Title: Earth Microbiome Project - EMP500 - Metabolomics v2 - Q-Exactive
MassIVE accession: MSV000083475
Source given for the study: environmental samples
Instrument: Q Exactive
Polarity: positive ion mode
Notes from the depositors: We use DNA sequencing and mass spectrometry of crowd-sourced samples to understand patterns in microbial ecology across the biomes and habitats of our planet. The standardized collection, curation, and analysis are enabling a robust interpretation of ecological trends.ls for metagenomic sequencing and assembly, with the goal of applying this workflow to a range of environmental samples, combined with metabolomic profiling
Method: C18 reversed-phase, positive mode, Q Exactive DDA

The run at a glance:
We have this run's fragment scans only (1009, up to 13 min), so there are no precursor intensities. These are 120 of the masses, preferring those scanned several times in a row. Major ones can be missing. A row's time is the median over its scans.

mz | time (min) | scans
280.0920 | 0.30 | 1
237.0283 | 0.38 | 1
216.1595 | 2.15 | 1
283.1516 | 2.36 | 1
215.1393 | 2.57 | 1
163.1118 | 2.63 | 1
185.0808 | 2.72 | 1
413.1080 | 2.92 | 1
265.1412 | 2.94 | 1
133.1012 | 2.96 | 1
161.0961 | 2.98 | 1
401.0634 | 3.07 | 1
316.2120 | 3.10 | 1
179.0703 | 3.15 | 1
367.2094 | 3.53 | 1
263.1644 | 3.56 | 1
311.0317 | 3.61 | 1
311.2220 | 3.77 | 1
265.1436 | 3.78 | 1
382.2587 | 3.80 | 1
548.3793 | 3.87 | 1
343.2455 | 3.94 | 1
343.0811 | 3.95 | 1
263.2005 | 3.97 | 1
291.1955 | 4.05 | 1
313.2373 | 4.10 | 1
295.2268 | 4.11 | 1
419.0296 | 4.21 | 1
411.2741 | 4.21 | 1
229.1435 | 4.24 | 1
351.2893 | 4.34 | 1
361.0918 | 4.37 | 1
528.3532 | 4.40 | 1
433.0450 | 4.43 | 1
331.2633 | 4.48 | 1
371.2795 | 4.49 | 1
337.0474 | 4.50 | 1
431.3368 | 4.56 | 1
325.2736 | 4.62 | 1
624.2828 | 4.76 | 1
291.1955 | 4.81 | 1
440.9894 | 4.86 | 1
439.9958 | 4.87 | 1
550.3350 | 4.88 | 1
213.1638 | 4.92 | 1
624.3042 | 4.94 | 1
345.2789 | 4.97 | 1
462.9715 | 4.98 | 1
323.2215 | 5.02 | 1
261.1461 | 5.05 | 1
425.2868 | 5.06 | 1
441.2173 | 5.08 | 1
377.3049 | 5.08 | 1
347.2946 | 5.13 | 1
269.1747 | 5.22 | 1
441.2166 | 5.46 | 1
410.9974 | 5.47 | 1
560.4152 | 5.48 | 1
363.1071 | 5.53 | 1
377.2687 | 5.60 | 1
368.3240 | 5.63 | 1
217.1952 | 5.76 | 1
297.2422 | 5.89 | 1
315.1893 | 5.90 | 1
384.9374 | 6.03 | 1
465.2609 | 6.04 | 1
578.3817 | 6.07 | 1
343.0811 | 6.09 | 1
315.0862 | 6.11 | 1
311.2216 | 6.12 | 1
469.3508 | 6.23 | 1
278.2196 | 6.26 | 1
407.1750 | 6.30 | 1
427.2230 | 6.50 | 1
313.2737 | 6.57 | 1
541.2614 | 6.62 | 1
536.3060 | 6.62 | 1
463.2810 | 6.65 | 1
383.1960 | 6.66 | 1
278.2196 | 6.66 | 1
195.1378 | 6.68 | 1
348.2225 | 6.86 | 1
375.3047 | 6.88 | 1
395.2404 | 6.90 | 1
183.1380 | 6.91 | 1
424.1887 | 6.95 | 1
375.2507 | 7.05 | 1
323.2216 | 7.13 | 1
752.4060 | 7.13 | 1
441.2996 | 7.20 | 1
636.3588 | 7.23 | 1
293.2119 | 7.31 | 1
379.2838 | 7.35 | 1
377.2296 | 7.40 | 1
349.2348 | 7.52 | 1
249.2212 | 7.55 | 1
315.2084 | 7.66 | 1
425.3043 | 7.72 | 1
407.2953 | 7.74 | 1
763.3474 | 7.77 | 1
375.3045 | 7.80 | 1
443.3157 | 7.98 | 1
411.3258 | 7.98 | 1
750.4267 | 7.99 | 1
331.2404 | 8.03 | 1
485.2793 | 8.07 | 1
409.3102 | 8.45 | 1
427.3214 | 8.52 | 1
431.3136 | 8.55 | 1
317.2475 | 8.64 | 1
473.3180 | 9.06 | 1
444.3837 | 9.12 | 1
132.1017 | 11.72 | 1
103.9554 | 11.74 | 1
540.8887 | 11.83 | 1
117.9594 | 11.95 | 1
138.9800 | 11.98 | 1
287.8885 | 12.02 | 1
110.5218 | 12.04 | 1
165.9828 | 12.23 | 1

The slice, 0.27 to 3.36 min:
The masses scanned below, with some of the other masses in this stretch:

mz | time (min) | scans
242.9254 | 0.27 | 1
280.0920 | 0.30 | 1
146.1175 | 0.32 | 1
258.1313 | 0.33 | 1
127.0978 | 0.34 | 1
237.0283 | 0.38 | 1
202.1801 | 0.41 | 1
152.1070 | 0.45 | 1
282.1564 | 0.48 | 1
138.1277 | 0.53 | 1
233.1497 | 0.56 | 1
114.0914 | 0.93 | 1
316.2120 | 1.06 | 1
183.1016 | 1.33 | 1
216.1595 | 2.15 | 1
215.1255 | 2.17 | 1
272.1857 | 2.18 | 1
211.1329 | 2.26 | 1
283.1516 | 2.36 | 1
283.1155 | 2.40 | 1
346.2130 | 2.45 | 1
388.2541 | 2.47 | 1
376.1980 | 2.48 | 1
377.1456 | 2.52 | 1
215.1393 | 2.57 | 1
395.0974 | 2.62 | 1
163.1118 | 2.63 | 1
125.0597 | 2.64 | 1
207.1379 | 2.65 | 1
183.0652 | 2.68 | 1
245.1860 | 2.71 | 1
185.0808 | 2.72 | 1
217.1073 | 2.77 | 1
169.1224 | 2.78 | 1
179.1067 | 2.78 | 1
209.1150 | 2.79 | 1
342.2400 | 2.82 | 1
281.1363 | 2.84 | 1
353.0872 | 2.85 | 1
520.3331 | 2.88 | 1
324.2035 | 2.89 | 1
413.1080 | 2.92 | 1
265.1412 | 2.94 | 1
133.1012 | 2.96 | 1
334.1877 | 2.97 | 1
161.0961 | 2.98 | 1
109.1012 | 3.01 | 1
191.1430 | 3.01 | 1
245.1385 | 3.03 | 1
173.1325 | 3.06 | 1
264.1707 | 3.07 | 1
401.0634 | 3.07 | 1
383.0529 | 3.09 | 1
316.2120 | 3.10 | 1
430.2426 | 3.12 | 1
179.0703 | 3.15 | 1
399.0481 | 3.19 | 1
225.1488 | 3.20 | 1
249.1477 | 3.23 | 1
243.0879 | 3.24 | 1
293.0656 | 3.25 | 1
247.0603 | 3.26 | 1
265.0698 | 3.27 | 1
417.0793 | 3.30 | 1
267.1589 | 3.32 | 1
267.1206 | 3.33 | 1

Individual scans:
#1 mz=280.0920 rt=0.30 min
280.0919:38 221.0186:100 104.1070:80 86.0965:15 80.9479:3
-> Glycero-3-phosphocholine, C[N+](C)(C)CCOP(=O)([O-])OCC(O)CO; C8H20NO6P, [M+Na]+. No standard was run.
Structure candidates for C8H20NO6P [M+Na]+, most likely first:
Glycero-3-phosphocholine, C[N+](C)(C)CCOP(=O)([O-])OCC(O)CO 98%
something else 2%
Annotated peaks:
86.0965: C5H12N+
104.1070: C5H14NO+ choline
221.0186: C5H11NaO6P+ (piece *CCOP(=O)([O-])OCC(O)CO)
280.0919: C8H20NNaO6P+ precursor

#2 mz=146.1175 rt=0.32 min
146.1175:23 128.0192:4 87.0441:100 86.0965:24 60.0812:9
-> Composition C7H16NO2+; not identified further. Class: Carboxylic acids and derivatives.
Annotated peaks:
60.0812: C3H10N+ loss of C4H6O2
86.0965: C5H12N+ loss of C2H4O2
87.0441: C4H7O2+ loss of C3H9N
146.1175: C7H16NO2+ precursor

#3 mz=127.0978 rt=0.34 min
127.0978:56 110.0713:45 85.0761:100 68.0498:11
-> C5H11N4+; most likely C5H10N4 as [M+H]+. No structure assigned. Class: Organonitrogen compounds.
Structure candidates for C5H10N4 [M+H]+, most likely first:
2-(3-cyanopropyl)guanidine, N#CCCCN=C(N)N 49%
5,6-dihydro-1H-pyridazine-2-carboximidamide, N=C(N)N1C=CCCN1 4%
something else 47%
Annotated peaks:
68.0498: C4H6N+ loss of CH5N3
85.0761: C4H9N2+ loss of CH2N2
110.0713: C5H8N3+ loss of NH3
127.0978: C5H11N4+ precursor

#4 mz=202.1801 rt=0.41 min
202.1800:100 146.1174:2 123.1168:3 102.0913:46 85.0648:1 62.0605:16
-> [M+H]+, C11H23NO2, C1(O)CC(C)(C)N(CCO)C(C)(C)C1, 4-Hydroxy-1-(2-hydroxyethyl)-2,2,6,6-tetramethylpiperidine [level 2].
Annotated peaks:
62.0605: C2H8NO+
85.0648: C5H9O+
102.0913: C5H12NO+
146.1174: C7H16NO2+ loss of C4H8
202.1800: C11H24NO2+ precursor

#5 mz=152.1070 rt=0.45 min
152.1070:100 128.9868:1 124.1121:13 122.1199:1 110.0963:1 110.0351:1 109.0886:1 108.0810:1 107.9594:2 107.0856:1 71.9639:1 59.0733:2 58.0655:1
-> Composition C9H14NO+; not identified further.
Annotated peaks:
58.0655: C3H8N+ loss of C6H6O
107.0856: C8H11+ loss of CH3NO
108.0810: C7H10N+ loss of C2H4O
110.0963: C7H12N+ loss of C2H2O
124.1121: C8H14N+ loss of CO
152.1070: C9H14NO+ precursor

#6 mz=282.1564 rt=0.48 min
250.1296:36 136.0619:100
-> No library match. Tentative formulas, best first: C12H20N5O3+ 0.29. Mass differences fit CH4O to 250.1296. Small ions: 136.0619 C5H6N5+. Commonly read as 136.0619 (protonated adenine), though other structures fit.

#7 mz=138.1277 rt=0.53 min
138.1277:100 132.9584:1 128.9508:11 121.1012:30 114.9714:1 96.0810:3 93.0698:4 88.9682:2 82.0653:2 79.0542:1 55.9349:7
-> Composition C9H16N+; not identified further.
Annotated peaks:
79.0542: C6H7+ loss of C3H9N
82.0653: C5H8N+ loss of C4H8
93.0698: C7H9+ loss of C2H7N
96.0810: C6H10N+ loss of C3H6
138.1277: C9H16N+ precursor

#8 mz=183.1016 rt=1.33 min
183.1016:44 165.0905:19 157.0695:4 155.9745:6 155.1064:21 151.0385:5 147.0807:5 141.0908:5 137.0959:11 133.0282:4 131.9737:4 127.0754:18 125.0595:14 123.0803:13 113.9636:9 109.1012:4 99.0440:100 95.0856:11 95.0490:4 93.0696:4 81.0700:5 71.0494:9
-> Composition C10H15O3+; not identified further.
Annotated peaks:
71.0494: C4H7O+
81.0700: C6H9+
95.0490: C6H7O+ loss of C4H8O2
95.0856: C7H11+ loss of C3H4O3
99.0440: C5H7O2+ loss of C5H8O
109.1012: C8H13+ loss of C2H2O3
123.0803: C8H11O+ loss of C2H4O2
125.0595: C7H9O2+ loss of C3H6O
127.0754: C7H11O2+ loss of C3H4O
137.0959: C9H13O+ loss of CH2O2
141.0908: C8H13O2+ loss of C2H2O
147.0807: C10H11O+ loss of 2 H2O
155.1064: C9H15O2+ loss of CO
165.0905: C10H13O2+ loss of H2O
183.1016: C10H15O3+ precursor

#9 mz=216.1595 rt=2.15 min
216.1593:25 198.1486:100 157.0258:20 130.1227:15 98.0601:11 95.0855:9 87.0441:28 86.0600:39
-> C11H22NO3+; most likely C11H21NO3 as [M+H]+. No structure assigned. Class: Carboxylic acids and derivatives.
Annotated peaks:
86.0600: C4H8NO+
87.0441: C4H7O2+
95.0855: C7H11+
98.0601: C5H8NO+
130.1227: C7H16NO+ loss of C4H6O2
198.1486: C11H20NO2+ loss of H2O
216.1593: C11H22NO3+ precursor

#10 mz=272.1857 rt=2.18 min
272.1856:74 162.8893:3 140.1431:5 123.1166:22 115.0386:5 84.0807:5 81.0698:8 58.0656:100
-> C14H26NO4+; most likely C14H25NO4 as [M+H]+. No structure assigned. Class: Fatty Acyls.
Structure candidates for C14H25NO4 [M+H]+, most likely first:
COC(=O)CCC(=O)OC1CC(C)(C)NC(C)(C)C1 25%
CC1(C)CC(OC(=O)CCCC(=O)O)CC(C)(C)N1 23%
CC(CC(=O)OC1CC(C)(C)NC(C)(C)C1)C(=O)O 4%
something else 48%
Annotated peaks:
58.0656: C3H8N+
81.0698: C6H9+
84.0807: C5H10N+
115.0386: C5H7O3+
140.1431: C9H18N+
272.1856: C14H26NO4+ precursor

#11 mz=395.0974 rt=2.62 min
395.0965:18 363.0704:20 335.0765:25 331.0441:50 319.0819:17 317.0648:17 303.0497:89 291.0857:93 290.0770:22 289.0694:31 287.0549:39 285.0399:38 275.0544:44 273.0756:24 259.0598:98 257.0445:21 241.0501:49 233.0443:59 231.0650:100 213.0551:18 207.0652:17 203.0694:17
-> C18H19O10+; most likely C18H18O10 as [M+H]+. No structure assigned.
Annotated peaks:
203.0694: C12H11O3+
207.0652: C11H11O4+
213.0551: C13H9O3+
231.0650: C13H11O4+
233.0443: C12H9O5+
241.0501: C14H9O4+
257.0445: C14H9O5+
259.0598: C14H11O5+
273.0756: C15H13O5+
275.0544: C14H11O6+
285.0399: C15H9O6+
287.0549: C15H11O6+
291.0857: C15H15O6+
303.0497: C15H11O7+ loss of C3H8O3
317.0648: C16H13O7+ loss of C2H6O3
319.0819: C16H15O7+ loss of C2H4O3
331.0441: C16H11O8+
335.0765: C16H15O8+ loss of C2H4O2
363.0704: C17H15O9+ loss of CH4O
395.0965: C18H19O10+ precursor

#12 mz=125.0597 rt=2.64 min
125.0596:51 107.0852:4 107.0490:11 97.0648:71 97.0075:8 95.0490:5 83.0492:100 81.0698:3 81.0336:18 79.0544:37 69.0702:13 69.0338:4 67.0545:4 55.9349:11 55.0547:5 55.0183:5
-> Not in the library, but it fragments like Benzyl alcohol (OCc1ccccc1) offset by +15.9949 = +O. 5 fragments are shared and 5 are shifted. So [M+H]+ of C7H8O2. Suggests an extra oxygen (hydroxylated or oxidized form). The formula is firmer than the structure.
Annotated peaks:
55.0547: C4H7+ loss of C3H2O2
67.0545: C5H7+ loss of C2H2O2
69.0338: C4H5O+ loss of C3H4O
69.0702: C5H9+ loss of C2O2
79.0544: C6H7+ loss of CH2O2
81.0336: C5H5O+ loss of C2H4O
81.0698: C6H9+ loss of CO2
83.0492: C5H7O+ loss of C2H2O
95.0490: C6H7O+ loss of CH2O
97.0648: C6H9O+ loss of CO
107.0490: C7H7O+ loss of H2O
125.0596: C7H9O2+ precursor

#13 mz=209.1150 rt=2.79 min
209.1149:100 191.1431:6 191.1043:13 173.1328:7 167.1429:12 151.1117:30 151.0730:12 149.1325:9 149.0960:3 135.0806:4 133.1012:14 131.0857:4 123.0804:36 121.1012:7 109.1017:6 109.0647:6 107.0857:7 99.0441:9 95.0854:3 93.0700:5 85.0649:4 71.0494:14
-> Composition C10H18NaO3+; not identified further. This ion alone may not settle the call.
Annotated peaks:
71.0494: C4H7O+
85.0649: C5H9O+
93.0700: C7H9+
95.0854: C7H11+
99.0441: C5H7O2+
107.0857: C8H11+
109.0647: C7H9O+
109.1017: C8H13+
123.0804: C8H11O+
135.0806: C9H11O+
149.0960: C10H13O+
151.0730: C7H12NaO2+ loss of C3H6O
151.1117: C10H15O+
191.1043: C10H16NaO2+ loss of H2O
209.1149: C10H18NaO3+ precursor

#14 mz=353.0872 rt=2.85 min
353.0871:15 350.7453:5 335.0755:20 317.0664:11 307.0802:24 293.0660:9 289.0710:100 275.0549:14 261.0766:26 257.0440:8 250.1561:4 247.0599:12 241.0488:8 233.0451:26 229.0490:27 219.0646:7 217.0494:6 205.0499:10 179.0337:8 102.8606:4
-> C16H17O9+; most likely C16H16O9 as [M+H]+. No structure assigned.
Annotated peaks:
179.0337: C9H7O4+
205.0499: C11H9O4+
217.0494: C12H9O4+
219.0646: C12H11O4+
229.0490: C13H9O4+
233.0451: C12H9O5+
241.0488: C14H9O4+
247.0599: C13H11O5+
257.0440: C14H9O5+
261.0766: C14H13O5+ loss of C2H4O4
275.0549: C14H11O6+ loss of C2H6O3
289.0710: C15H13O6+ loss of CH2O2 + H2O
293.0660: C14H13O7+ loss of C2H4O2
307.0802: C15H15O7+ loss of CH2O2
317.0664: C16H13O7+ loss of 2 H2O
335.0755: C16H15O8+ loss of H2O
353.0871: C16H17O9+ precursor

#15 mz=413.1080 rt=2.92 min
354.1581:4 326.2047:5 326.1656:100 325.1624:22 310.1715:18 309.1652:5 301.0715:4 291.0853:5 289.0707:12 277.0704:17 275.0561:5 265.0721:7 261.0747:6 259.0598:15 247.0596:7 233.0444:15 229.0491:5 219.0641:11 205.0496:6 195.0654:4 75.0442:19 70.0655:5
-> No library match. No confident formula. Mass differences fit C6H12O6 to 233.0444. Small ions: 75.0442 C3H7O2+.

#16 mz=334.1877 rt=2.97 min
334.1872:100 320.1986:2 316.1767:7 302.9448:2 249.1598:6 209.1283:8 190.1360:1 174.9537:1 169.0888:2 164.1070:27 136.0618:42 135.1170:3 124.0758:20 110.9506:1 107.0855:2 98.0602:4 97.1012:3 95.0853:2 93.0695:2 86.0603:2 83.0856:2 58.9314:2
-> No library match. Tentative formulas, best first: C16H24N5O3+ 0.80. The first would be C16H23N5O3 as [M+H]+. If C16H24N5O3+: fragment formulas: 316.1767 C16H22N5O2+, 249.1598 C14H21N2O2+, 209.1283 C11H17N2O2+, 164.1070 C10H14NO+, 136.0618 C5H6N5+, 124.0758 C7H10NO+, 107.0855 C8H11+, 98.0602 C5H8NO+, 97.1012 C7H13+, 95.0853 C7H11+, 93.0695 C7H9+, 83.0856 C6H11+. Mass differences fit H2O to 316.1767.

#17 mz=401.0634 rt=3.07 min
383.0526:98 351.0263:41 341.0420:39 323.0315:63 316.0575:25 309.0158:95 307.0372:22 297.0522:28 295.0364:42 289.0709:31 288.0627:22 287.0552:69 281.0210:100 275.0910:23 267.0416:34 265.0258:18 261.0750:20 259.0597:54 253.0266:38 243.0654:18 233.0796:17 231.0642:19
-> Likely metal adduct ion.

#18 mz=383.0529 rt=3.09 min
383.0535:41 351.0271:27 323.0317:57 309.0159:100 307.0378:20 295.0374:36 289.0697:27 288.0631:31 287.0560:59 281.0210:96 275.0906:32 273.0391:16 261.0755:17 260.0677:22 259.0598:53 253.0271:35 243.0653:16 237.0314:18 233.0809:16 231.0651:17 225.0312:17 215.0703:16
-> C17H16ClO8+; most likely C17H15ClO8 as [M+H]+. No structure assigned.
Annotated peaks:
215.0703: C13H11O3+
225.0312: C11H10ClO3+
231.0651: C13H11O4+
233.0809: C13H13O4+
237.0314: C12H10ClO3+
243.0653: C14H11O4+
253.0271: C12H10ClO4+
259.0598: C14H11O5+
260.0677: C14H12O5+•
261.0755: C14H13O5+
273.0391: C14H9O6+
275.0906: C15H15O5+
281.0210: C13H10ClO5+
288.0631: C15H12O6+•
289.0697: C15H13O6+ loss of C2H3ClO2
295.0374: C14H12ClO5+ loss of C3H4O3
309.0159: C14H10ClO6+ loss of C3H6O2
323.0317: C15H12ClO6+ loss of C2H4O2
351.0271: C16H12ClO7+ loss of CH4O
383.0535: C17H16ClO8+ precursor

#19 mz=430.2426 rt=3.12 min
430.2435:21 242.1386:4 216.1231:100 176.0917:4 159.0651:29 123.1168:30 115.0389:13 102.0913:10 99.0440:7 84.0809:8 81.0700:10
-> Likely COC(=O)CCC(=O)OCCN1C(C)(C)CC(OC(=O)CCC(=O)OC)CC1(C)C (C21H35NO8, [M+H]+). Class: Carboxylic acids and derivatives.
Structure candidates for C21H35NO8 [M+H]+, most likely first:
COC(=O)CCC(=O)OCCN1C(C)(C)CC(OC(=O)CCC(=O)OC)CC1(C)C 78%
something else 22%
Annotated peaks:
81.0700: C6H9+
84.0809: C5H10N+ tetrahydropyridinium (piperidine type)
99.0440: C5H7O2+
102.0913: C5H12NO+
115.0389: C5H7O3+ (piece *C(=O)CCC(=O)OC)
159.0651: C7H11O4+ (piece *CCOC(=O)CCC(=O)OC)
176.0917: C7H14NO4+
216.1231: C10H18NO4+
430.2435: C21H36NO8+ precursor

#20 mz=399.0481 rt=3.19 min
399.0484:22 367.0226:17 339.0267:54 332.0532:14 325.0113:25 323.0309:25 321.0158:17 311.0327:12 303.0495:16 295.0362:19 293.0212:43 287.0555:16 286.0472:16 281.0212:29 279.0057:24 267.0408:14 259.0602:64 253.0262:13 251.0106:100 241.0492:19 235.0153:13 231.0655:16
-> Tentative composition C17H16ClO9+.
Annotated peaks:
231.0655: C13H11O4+
235.0153: C12H8ClO3+
241.0492: C14H9O4+
251.0106: C12H8ClO4+
253.0262: C12H10ClO4+
259.0602: C14H11O5+
279.0057: C13H8ClO5+
281.0212: C13H10ClO5+
286.0472: C15H10O6+•
287.0555: C15H11O6+
293.0212: C14H10ClO5+
295.0362: C14H12ClO5+
303.0495: C15H11O7+ loss of C2H5ClO2
321.0158: C15H10ClO6+ loss of C2H6O3
323.0309: C15H12ClO6+ loss of C2H4O3
325.0113: C14H10ClO7+ loss of C3H6O2
332.0532: C16H12O8+•
339.0267: C15H12ClO7+ loss of C2H4O2
399.0484: C17H16ClO9+ precursor

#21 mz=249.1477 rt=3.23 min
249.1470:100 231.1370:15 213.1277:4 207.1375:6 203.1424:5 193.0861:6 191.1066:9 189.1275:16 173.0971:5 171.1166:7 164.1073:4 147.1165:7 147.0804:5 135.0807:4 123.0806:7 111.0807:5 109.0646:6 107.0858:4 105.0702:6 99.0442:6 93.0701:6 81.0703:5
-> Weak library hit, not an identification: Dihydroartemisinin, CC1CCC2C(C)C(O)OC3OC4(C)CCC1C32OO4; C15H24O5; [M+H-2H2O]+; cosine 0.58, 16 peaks. No confident formula. Mass differences fit H2O to 231.1370, C2H2O to 207.1375, C4H8 to 193.0861, C2H4O2 to 189.1275. Small ions: 171.1166 C13H15+, 135.0807 C9H11O+, 123.0806 C8H11O+, 111.0807 C7H11O+, 109.0646 C7H9O+, 107.0858 C8H11+, 105.0702 C8H9+, 99.0442 C5H7O2+, 93.0701 C7H9+, 81.0703 C6H9+.

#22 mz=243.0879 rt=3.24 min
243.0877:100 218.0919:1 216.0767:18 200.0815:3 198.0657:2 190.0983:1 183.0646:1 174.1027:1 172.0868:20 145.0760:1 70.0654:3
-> [M+H]+, C12H10N4O2, Cc1cc2nc3nc(O)nc(O)c3nc2cc1C, lumichrome [level 2].
Annotated peaks:
172.0868: C10H10N3+ loss of C2HNO2
198.0657: C11H8N3O+ loss of CH3NO
200.0815: C11H10N3O+ loss of HNCO
216.0767: C11H10N3O2+ loss of HCN
243.0877: C12H11N4O2+ precursor

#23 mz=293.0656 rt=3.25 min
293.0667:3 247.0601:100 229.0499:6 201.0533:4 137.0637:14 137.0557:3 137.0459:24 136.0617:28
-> C14H13O7+; most likely C14H12O7 as [M+H]+. No structure assigned.
Annotated peaks:
229.0499: C13H9O4+ loss of CH2O2 + H2O
247.0601: C13H11O5+ loss of CH2O2
293.0667: C14H13O7+ precursor

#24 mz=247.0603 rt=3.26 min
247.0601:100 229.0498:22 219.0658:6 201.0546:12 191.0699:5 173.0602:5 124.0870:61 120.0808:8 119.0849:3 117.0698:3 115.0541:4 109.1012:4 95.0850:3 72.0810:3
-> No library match. No confident formula. Mass differences fit H2O to 229.0498, CH2O2 to 201.0546. Small ions: 124.0870 C6H10N3+, 117.0698 C9H9+, 115.0541 C9H7+, 72.0810 C4H10N+.

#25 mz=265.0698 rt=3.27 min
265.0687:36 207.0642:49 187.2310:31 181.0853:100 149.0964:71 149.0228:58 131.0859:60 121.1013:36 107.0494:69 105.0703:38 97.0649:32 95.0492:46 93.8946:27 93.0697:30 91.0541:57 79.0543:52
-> Elutes with scan 22, and the two masses fit one molecule, C12H10N4O2, as [M+H]+ there and [M+Na]+ here. The ion is then C12H10N4NaO2+.

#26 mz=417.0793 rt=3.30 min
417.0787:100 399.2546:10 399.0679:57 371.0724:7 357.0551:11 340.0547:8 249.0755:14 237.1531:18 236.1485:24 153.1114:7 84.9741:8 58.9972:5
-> Composition C18H18NaO10+; not identified further. This ion alone may not settle the call.

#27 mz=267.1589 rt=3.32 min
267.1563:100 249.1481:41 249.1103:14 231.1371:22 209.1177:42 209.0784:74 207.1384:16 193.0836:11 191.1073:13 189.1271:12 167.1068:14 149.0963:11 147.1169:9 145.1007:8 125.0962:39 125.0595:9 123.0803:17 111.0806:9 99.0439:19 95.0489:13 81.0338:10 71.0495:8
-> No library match. No confident formula. Mass differences fit H2O to 249.1481, 2 H2O to 231.1371, C2H4O2 to 207.1384. Small ions: 167.1068 C10H15O2+, 149.0963 C10H13O+, 125.0962 C8H13O+, 125.0595 C7H9O2+, 123.0803 C8H11O+, 111.0806 C7H11O+, 99.0439 C5H7O2+, 95.0489 C6H7O+, 81.0338 C5H5O+, 71.0495 C4H7O+.

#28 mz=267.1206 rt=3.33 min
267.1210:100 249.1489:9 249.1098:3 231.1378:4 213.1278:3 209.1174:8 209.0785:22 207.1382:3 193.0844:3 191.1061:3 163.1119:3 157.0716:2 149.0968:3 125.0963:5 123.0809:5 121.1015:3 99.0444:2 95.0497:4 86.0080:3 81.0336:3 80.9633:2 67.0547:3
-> Tentative composition C12H20NaO5+. This scan alone may not settle the call.
Annotated peaks:
67.0547: C5H7+
81.0336: C5H5O+
95.0497: C6H7O+
99.0444: C5H7O2+
123.0809: C8H11O+
125.0963: C8H13O+
149.0968: C10H13O+
163.1119: C11H15O+
191.1061: C12H15O2+
193.0844: C9H14NaO3+ loss of C3H6O2
209.0785: C9H14NaO4+ loss of C3H6O
209.1174: C12H17O3+
249.1098: C12H18NaO4+ loss of H2O
267.1210: C12H20NaO5+ precursor

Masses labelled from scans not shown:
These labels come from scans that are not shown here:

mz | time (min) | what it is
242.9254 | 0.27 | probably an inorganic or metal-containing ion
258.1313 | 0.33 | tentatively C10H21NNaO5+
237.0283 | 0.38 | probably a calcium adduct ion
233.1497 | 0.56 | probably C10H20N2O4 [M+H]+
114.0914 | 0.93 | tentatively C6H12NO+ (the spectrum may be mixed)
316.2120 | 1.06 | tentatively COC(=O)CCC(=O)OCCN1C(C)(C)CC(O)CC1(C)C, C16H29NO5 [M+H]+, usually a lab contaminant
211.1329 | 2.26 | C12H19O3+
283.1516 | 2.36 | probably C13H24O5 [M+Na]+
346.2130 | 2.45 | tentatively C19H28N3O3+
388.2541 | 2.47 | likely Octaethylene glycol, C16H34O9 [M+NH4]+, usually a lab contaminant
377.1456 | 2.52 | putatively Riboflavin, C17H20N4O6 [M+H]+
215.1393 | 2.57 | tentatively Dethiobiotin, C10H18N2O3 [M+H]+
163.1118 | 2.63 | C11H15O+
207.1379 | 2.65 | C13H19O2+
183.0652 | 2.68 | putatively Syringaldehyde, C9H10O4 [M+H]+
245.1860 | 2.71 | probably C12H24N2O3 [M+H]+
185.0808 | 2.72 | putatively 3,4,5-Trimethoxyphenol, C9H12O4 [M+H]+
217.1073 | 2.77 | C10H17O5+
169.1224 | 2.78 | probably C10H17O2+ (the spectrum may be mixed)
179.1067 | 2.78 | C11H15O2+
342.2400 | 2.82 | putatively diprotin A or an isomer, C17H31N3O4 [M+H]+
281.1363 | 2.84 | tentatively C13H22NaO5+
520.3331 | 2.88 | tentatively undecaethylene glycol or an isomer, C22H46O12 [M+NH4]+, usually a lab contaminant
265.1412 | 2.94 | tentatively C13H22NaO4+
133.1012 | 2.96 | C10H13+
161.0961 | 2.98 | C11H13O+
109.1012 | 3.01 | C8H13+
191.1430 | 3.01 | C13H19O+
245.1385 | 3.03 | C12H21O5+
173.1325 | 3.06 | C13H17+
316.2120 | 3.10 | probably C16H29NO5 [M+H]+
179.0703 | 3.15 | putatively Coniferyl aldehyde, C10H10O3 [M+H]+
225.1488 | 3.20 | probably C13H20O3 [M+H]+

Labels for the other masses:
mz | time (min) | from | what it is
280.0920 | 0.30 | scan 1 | Glycero-3-phosphocholine, C8H20NO6P [M+Na]+
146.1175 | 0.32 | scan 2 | C7H16NO2+
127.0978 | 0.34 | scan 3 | probably C5H10N4 [M+H]+
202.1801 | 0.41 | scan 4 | putatively 4-Hydroxy-1-(2-hydroxyethyl)-2,2,6,6-tetramethylpiperidine, C11H23NO2 [M+H]+, usually a lab contaminant
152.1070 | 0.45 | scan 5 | C9H14NO+
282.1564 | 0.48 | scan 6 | unassigned
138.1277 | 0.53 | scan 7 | C9H16N+
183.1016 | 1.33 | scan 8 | C10H15O3+
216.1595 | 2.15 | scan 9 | probably C11H21NO3 [M+H]+
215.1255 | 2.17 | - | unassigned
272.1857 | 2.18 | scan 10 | probably C14H25NO4 [M+H]+
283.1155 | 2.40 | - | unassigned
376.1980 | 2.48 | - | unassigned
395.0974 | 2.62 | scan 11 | probably C18H18O10 [M+H]+
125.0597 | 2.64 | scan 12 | probably C7H8O2 [M+H]+
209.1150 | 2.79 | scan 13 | probably C10H18NaO3+
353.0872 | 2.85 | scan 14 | probably C16H16O9 [M+H]+
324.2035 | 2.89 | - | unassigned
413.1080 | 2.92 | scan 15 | unassigned
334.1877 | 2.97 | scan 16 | unassigned
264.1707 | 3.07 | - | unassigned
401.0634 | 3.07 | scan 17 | probably a metal adduct ion
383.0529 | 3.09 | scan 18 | probably C17H15ClO8 [M+H]+
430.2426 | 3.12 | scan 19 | likely COC(=O)CCC(=O)OCCN1C(C)(C)CC(OC(=O)CCC(=O)OC)CC1(C)C, C21H35NO8 [M+H]+, usually a lab contaminant
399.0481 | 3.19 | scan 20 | tentatively C17H16ClO9+
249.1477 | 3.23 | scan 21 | unassigned
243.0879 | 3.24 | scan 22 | putatively lumichrome, C12H10N4O2 [M+H]+
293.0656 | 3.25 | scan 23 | probably C14H12O7 [M+H]+
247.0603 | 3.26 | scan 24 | unassigned
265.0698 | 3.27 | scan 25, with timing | probably [M+Na]+ of the molecule that gives 243.0879 (putatively lumichrome)
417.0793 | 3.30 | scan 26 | probably C18H18NaO10+
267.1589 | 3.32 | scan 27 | unassigned
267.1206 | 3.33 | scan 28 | tentatively C12H20NaO5+

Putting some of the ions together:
- At 3.24 min, 2 masses probably come from one molecule, putatively lumichrome (C12H10N4O2): 243.0879 [M+H]+ and 265.0698 [M+Na]+.